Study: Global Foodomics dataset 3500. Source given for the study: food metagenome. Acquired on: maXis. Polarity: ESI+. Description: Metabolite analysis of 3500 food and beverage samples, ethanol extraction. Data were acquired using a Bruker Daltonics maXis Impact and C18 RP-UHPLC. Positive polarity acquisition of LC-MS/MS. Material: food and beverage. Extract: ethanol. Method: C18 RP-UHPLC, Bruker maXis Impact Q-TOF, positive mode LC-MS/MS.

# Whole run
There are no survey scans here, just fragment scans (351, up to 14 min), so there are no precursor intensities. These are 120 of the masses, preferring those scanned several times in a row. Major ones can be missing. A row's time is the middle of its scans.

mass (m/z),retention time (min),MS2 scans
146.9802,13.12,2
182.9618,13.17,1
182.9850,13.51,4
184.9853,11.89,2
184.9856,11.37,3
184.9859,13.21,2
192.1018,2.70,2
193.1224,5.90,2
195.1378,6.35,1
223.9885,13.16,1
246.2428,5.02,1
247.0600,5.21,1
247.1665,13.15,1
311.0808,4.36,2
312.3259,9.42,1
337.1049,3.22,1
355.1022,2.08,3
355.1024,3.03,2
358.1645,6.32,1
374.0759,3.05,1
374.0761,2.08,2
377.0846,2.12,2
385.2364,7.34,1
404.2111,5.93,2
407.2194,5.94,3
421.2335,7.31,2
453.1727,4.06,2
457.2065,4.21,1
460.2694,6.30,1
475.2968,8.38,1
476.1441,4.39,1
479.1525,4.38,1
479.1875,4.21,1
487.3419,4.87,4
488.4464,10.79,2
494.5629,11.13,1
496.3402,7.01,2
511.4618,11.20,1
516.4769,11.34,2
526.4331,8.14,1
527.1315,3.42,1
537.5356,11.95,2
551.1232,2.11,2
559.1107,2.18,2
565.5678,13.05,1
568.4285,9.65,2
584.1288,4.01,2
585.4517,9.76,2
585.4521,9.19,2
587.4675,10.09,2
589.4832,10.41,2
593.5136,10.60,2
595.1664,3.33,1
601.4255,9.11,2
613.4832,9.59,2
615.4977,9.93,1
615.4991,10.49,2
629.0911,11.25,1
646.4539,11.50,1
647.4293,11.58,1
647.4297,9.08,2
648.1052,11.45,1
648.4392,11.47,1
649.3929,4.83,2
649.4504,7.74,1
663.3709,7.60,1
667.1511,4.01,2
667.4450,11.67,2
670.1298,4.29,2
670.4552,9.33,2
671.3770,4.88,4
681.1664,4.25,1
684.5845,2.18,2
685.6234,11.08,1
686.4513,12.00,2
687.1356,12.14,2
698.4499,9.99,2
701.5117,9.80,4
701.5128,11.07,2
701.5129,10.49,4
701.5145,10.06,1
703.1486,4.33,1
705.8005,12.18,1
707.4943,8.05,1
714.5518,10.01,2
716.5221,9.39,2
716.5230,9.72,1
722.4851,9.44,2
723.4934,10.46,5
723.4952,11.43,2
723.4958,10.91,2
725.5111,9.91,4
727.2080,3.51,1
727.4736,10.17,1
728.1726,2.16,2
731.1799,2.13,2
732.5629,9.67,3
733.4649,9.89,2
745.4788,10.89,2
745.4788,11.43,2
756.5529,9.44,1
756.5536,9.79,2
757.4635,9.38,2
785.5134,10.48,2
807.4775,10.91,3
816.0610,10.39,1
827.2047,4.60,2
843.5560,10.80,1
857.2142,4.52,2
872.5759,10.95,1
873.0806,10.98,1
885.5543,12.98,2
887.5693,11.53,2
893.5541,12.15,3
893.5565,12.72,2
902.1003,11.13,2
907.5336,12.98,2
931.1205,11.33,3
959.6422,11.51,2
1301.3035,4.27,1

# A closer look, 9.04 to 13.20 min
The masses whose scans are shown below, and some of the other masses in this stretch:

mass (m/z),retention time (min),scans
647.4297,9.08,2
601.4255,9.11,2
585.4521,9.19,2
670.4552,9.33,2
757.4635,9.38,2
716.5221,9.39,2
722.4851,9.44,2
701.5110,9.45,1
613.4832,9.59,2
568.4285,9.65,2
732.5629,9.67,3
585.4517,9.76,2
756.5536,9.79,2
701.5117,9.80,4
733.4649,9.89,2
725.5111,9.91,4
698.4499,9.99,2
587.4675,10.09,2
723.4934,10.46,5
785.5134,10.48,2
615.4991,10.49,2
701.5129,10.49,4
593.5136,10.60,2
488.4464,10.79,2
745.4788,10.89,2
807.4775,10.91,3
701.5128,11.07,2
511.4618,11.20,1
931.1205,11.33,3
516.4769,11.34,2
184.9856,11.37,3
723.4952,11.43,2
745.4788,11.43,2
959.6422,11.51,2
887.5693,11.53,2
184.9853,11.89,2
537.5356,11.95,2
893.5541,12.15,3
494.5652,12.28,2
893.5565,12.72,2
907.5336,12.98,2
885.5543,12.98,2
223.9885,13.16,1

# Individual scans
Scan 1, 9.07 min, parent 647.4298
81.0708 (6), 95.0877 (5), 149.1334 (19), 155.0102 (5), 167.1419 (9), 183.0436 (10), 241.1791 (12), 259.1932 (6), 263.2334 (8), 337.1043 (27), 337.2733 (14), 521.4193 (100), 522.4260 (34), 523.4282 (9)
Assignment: Likely formula C34H63O9P ([M+H]+, ion C34H64O9P+). Estimated probability 0.75.
Possible structures for C34H63O9P [M+H]+ (probability): CCCCCC=CCC=CCCCCCCCC(=O)OC(COC(=O)CCCCCCCCCCO)COP(=O)(O)OCC (in silico), p=0.11; CCCCCC=CCC=CCCCCCCCC(=O)OCC(COP(=O)(O)OCC)OC(=O)CCCCCCCCCCO (in silico), p=0.05; not listed, p=0.84
Peak assignments: 81.0708: C6H9+; 149.1334: C11H17+; 155.0102: C3H8O5P+; 183.0436: C12H7O2+; 241.1791: C14H25O3+; 337.1043: C13H22O8P+; 337.2733: C21H37O3+; 521.4193: C32H57O5+

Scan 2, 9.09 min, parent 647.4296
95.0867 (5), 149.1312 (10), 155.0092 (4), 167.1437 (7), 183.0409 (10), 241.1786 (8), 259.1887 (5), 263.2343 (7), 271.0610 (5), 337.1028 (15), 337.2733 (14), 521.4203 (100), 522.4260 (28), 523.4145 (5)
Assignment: Likely formula C34H63O9P ([M+H]+, ion C34H64O9P+). Estimated probability 0.75.
Possible structures for C34H63O9P [M+H]+ (probability): CCCCCC=CCC=CCCCCCCCC(=O)OC(COC(=O)CCCCCCCCCCO)COP(=O)(O)OCC (in silico), p=0.11; CCCCCC=CCC=CCCCCCCCC(=O)OCC(COP(=O)(O)OCC)OC(=O)CCCCCCCCCCO (in silico), p=0.05; not listed, p=0.84
Peak assignments: 167.1437: C11H19O+; 337.2733: C21H37O3+; 521.4203: C32H57O5+; 523.4145: C28H60O6P+

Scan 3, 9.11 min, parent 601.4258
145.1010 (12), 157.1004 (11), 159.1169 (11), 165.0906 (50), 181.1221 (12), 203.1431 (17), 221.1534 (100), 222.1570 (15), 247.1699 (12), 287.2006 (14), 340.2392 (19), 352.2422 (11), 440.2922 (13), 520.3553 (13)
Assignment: Tentative composition C40H57O4+. Estimated probability 0.79.
Peak assignments: 145.1010: C11H13+; 157.1004: C12H13+; 159.1169: C12H15+; 165.0906: C10H13O2+; 181.1221: C11H17O2+; 203.1431: C14H19O+; 221.1534: C14H21O2+; 247.1699: C16H23O2+; 287.2006: C19H27O2+; 340.2392: C23H32O2+•; 440.2922: C28H40O4+•; 520.3553: C34H48O4+•

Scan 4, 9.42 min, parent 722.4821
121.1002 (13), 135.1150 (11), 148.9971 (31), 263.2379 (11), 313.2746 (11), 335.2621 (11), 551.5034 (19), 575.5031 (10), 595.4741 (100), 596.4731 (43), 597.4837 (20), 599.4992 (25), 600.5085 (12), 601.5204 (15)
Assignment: Tentative composition C39H71NaO8P+. The selected precursor is its M+1 isotope peak.

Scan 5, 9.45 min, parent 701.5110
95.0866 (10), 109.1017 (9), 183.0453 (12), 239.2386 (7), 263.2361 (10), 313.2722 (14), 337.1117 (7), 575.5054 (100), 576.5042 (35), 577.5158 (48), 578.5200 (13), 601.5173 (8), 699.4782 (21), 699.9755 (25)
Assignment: [M+H]+ of C39H73O8P; a weak lead is 1-palmitoyl-2-linoleoyl-glycero-3-phosphoethanol, CCCCCC=CCC=CCCCCCCCC(=O)OC(COC(=O)CCCCCCCCCCCCCCC)COP(=O)(O)OCC or something close to it. Estimated probability 0.64. Likely class: Glycerophospholipids.
Peak assignments: 95.0866: C7H11+; 109.1017: C8H13+; 263.2361: C18H31O+; 575.5054: C37H67O4+; 601.5173: C39H69O4+

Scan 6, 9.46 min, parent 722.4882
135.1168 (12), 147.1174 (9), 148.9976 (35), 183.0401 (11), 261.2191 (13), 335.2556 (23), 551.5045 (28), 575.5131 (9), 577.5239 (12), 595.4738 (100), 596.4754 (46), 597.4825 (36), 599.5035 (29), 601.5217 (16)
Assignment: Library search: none. Formula: undetermined. By mass alone: 147.1174 C11H15+, 135.1168 C10H15+.

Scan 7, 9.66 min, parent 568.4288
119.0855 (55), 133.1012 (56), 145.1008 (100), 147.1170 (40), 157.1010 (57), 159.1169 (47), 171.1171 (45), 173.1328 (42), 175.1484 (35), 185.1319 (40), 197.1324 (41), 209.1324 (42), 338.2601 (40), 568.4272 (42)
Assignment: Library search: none. Ranked ion formulas (unconfirmed): C36H59NO2P+ 0.11. By mass alone: 173.1328 C13H17+, 171.1171 C13H15+, 159.1169 C12H15+, 157.1010 C12H13+, 147.1170 C11H15+, 145.1008 C11H13+, 133.1012 C10H13+, 119.0855 C9H11+.

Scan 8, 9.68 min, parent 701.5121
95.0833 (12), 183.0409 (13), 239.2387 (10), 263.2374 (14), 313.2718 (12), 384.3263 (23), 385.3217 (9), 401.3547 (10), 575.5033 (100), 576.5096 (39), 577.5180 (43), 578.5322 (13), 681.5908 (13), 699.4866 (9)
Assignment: Likely 1-palmitoyl-2-linoleoyl-glycero-3-phosphoethanol, CCCCCC=CCC=CCCCCCCCC(=O)OC(COC(=O)CCCCCCCCCCCCCCC)COP(=O)(O)OCC or a close isomer (C39H73O8P, [M+H]+). Estimated probability 0.83. Likely class: Glycerophospholipids. A better scan would help confirm this.
Possible structures for C39H73O8P [M+H]+ (probability): 1-palmitoyl-2-linoleoyl-glycero-3-phosphoethanol, CCCCCC=CCC=CCCCCCCCC(=O)OC(COC(=O)CCCCCCCCCCCCCCC)COP(=O)(O)OCC, p=0.17; CCCCCC=CCC=CCCCCCCCC(=O)OCC(COP(=O)(O)OCC)OC(=O)CCCCCCCCCCCCCCC, p=0.06; CCCCCCCC=CCCCCCCCC(=O)OCC(COP(=O)(O)OCC)OC(=O)CCCCCCCC=CCCCCCCC, p=0.06; CCCCCC=CCCCCCCCC(=O)OCC(COP(=O)(O)OCC)OC(=O)CCCCCCCC=CCCCCCCCCC, p=0.03; not listed, p=0.68
Peak assignments: 183.0409: C5H12O5P+; 263.2374: C18H31O+; 575.5033: C37H67O4+; 577.5180: C37H69O4+

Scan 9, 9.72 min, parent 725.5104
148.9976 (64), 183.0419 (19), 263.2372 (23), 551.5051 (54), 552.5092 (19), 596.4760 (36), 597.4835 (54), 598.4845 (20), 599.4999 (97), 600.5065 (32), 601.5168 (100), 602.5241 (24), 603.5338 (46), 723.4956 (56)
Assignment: Tentative composition C41H74O8P+.

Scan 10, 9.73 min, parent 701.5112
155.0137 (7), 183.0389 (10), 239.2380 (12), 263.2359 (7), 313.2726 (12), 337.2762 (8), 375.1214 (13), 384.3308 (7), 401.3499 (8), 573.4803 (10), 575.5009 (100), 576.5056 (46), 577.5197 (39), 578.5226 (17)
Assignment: Composition C39H74O8P+; not identified further.

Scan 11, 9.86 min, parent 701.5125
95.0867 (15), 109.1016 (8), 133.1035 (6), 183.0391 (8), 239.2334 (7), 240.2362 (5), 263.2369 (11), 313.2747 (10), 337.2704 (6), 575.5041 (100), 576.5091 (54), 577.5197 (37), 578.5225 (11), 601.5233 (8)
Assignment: [M+H]+ of C39H73O8P; a weak lead is 1-palmitoyl-2-linoleoyl-glycero-3-phosphoethanol, CCCCCC=CCC=CCCCCCCCC(=O)OC(COC(=O)CCCCCCCCCCCCCCC)COP(=O)(O)OCC or something close to it. Estimated probability 0.55.
Peak assignments: 109.1016: C8H13+; 263.2369: C18H31O+; 313.2747: C19H37O3+; 575.5041: C37H67O4+; 577.5197: C37H69O4+

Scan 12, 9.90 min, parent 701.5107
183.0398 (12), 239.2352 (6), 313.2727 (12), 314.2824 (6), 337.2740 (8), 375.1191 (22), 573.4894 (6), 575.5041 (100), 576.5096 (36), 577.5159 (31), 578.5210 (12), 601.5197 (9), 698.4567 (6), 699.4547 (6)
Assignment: [M+H]+ of C39H73O8P; a weak lead is CCCCCC=CCC=CCCCCCCCC(=O)OCC(COP(=O)(O)OCC)OC(=O)CCCCCCCCCCCCCCC or something close to it. Estimated probability 0.52. Likely class: Glycerophospholipids.
Peak assignments: 313.2727: C19H37O3+; 337.2740: C21H37O3+; 573.4894: C37H65O4+; 575.5041: C37H67O4+; 601.5197: C39H69O4+

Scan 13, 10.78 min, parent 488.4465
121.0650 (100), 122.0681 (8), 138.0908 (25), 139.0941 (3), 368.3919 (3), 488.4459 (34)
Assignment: [M+H]+ of C32H57NO2; a weak lead is N-Tetracosanoyltyramine, CCCCCCCCCCCCCCCCCCCCCCCC(=O)NCCc1ccc(O)cc1 or something close to it. Estimated probability 0.68. Likely class: Phenols.
Peak assignments: 121.0650: C8H9O+; 138.0908: C8H12NO+; 488.4459: C32H58NO2+ (precursor)

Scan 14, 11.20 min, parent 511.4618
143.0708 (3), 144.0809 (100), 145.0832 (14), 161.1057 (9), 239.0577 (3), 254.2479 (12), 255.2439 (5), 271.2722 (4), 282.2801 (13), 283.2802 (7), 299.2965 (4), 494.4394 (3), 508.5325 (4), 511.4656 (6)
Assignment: Likely tryptamine-C24:0, CCCCCCCCCCCCCCCCCCCCCCCC(=O)NCCc1c[nH]c2ccccc12 or a close isomer (C34H58N2O, [M+H]+). Estimated probability 0.72. Likely class: Indoles and derivatives.
Peak assignments: 144.0809: C10H10N+; 254.2479: C16H32NO+; 255.2439: C15H31N2O+; 282.2801: C18H36NO+; 511.4656: C34H59N2O+ (precursor)

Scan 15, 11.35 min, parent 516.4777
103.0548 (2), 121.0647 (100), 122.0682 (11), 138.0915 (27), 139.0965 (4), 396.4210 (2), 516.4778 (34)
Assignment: [M+H]+ of C34H61NO2; a weak lead is N-[2-(4-hydroxyphenyl)ethyl]hexacosanamide, CCCCCCCCCCCCCCCCCCCCCCCCCC(=O)NCCc1ccc(O)cc1 or something close to it. Estimated probability 0.57. Likely class: Phenols.
Peak assignments: 121.0647: C8H9O+; 138.0915: C8H12NO+; 516.4778: C34H62NO2+ (precursor)

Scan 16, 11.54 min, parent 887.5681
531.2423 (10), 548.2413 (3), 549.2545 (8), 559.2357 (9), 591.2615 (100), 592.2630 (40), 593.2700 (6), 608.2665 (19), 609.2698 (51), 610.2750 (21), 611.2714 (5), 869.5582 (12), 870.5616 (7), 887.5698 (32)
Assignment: Likely formula C55H74N4O6 ([M+H]+, ion C55H75N4O6+). Estimated probability 0.90. Likely class: Tetrapyrroles and derivatives. A better scan would help confirm this.
Peak assignments: 559.2357: C34H31N4O4+; 591.2615: C35H35N4O5+; 609.2698: C35H37N4O6+; 869.5582: C55H73N4O5+ loss of H2O; 887.5698: C55H75N4O6+ (precursor)

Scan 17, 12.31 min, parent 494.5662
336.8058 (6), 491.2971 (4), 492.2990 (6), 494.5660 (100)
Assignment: Tentative composition C34H72N+.

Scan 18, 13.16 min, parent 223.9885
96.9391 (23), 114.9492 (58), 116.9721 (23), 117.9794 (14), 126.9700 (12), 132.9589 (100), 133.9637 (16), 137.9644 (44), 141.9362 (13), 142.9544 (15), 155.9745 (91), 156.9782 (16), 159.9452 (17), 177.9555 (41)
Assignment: Likely inorganic or metal-containing ion. Estimated probability 0.80.

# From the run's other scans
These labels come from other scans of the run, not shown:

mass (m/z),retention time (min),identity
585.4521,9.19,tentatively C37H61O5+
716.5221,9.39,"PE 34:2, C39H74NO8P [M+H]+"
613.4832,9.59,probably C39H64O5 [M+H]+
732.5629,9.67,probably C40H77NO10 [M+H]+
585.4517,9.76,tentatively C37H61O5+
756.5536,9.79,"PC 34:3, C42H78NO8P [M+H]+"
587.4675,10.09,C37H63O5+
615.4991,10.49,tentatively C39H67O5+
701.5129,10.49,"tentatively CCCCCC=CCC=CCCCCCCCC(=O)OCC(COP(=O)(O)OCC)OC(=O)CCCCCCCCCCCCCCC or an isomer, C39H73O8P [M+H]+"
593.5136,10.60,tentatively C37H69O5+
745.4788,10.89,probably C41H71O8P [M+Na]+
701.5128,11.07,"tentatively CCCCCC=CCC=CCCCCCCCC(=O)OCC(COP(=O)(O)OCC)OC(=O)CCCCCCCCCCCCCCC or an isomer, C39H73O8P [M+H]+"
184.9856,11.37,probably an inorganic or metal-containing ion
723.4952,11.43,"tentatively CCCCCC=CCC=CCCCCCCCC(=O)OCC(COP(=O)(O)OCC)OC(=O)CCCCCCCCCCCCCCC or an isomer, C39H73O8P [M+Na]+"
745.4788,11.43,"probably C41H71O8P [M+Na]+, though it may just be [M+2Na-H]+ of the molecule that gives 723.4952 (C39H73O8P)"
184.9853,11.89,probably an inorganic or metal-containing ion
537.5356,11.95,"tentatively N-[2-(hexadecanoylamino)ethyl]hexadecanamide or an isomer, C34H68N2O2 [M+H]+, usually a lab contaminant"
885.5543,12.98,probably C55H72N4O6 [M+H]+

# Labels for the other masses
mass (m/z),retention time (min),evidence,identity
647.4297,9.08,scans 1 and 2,probably C34H63O9P [M+H]+
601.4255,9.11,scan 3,tentatively C40H57O4+
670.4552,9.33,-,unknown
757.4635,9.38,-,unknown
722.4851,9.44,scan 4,perhaps an isotope peak of C39H71NaO8P+
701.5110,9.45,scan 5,"tentatively 1-palmitoyl-2-linoleoyl-glycero-3-phosphoethanol or an isomer, C39H73O8P [M+H]+"
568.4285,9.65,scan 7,unknown
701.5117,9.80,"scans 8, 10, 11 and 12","likely 1-palmitoyl-2-linoleoyl-glycero-3-phosphoethanol or an isomer, C39H73O8P [M+H]+"
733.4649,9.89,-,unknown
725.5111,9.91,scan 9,tentatively C41H74O8P+
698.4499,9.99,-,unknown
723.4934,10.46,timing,probably [M+Na]+ of the molecule that gives 701.5129 (C39H73O8P)
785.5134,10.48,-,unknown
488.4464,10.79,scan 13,"tentatively N-Tetracosanoyltyramine or an isomer, C32H57NO2 [M+H]+"
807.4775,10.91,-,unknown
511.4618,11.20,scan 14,"likely tryptamine-C24:0 or an isomer, C34H58N2O [M+H]+"
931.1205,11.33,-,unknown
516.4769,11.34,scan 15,"tentatively N-[2-(4-hydroxyphenyl)ethyl]hexacosanamide or an isomer, C34H61NO2 [M+H]+"
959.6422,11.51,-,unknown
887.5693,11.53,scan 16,probably C55H74N4O6 [M+H]+
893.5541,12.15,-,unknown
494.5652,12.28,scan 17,tentatively C34H72N+
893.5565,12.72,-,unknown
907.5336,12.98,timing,probably [M+Na]+ of the molecule that gives 885.5543 (C55H72N4O6)
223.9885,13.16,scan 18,probably an inorganic or metal-containing ion

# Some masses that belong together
- At 10.49 min, 2 masses probably come from one molecule, tentatively CCCCCC=CCC=CCCCCCCCC(=O)OCC(COP(=O)(O)OCC)OC(=O)CCCCCCCCCCCCCCC or an isomer (C39H73O8P): 701.5129 [M+H]+ and 723.4934 [M+Na]+.
- At 12.98 min, 2 masses probably come from one molecule, C55H72N4O6: 885.5543 [M+H]+ and 907.5336 [M+Na]+.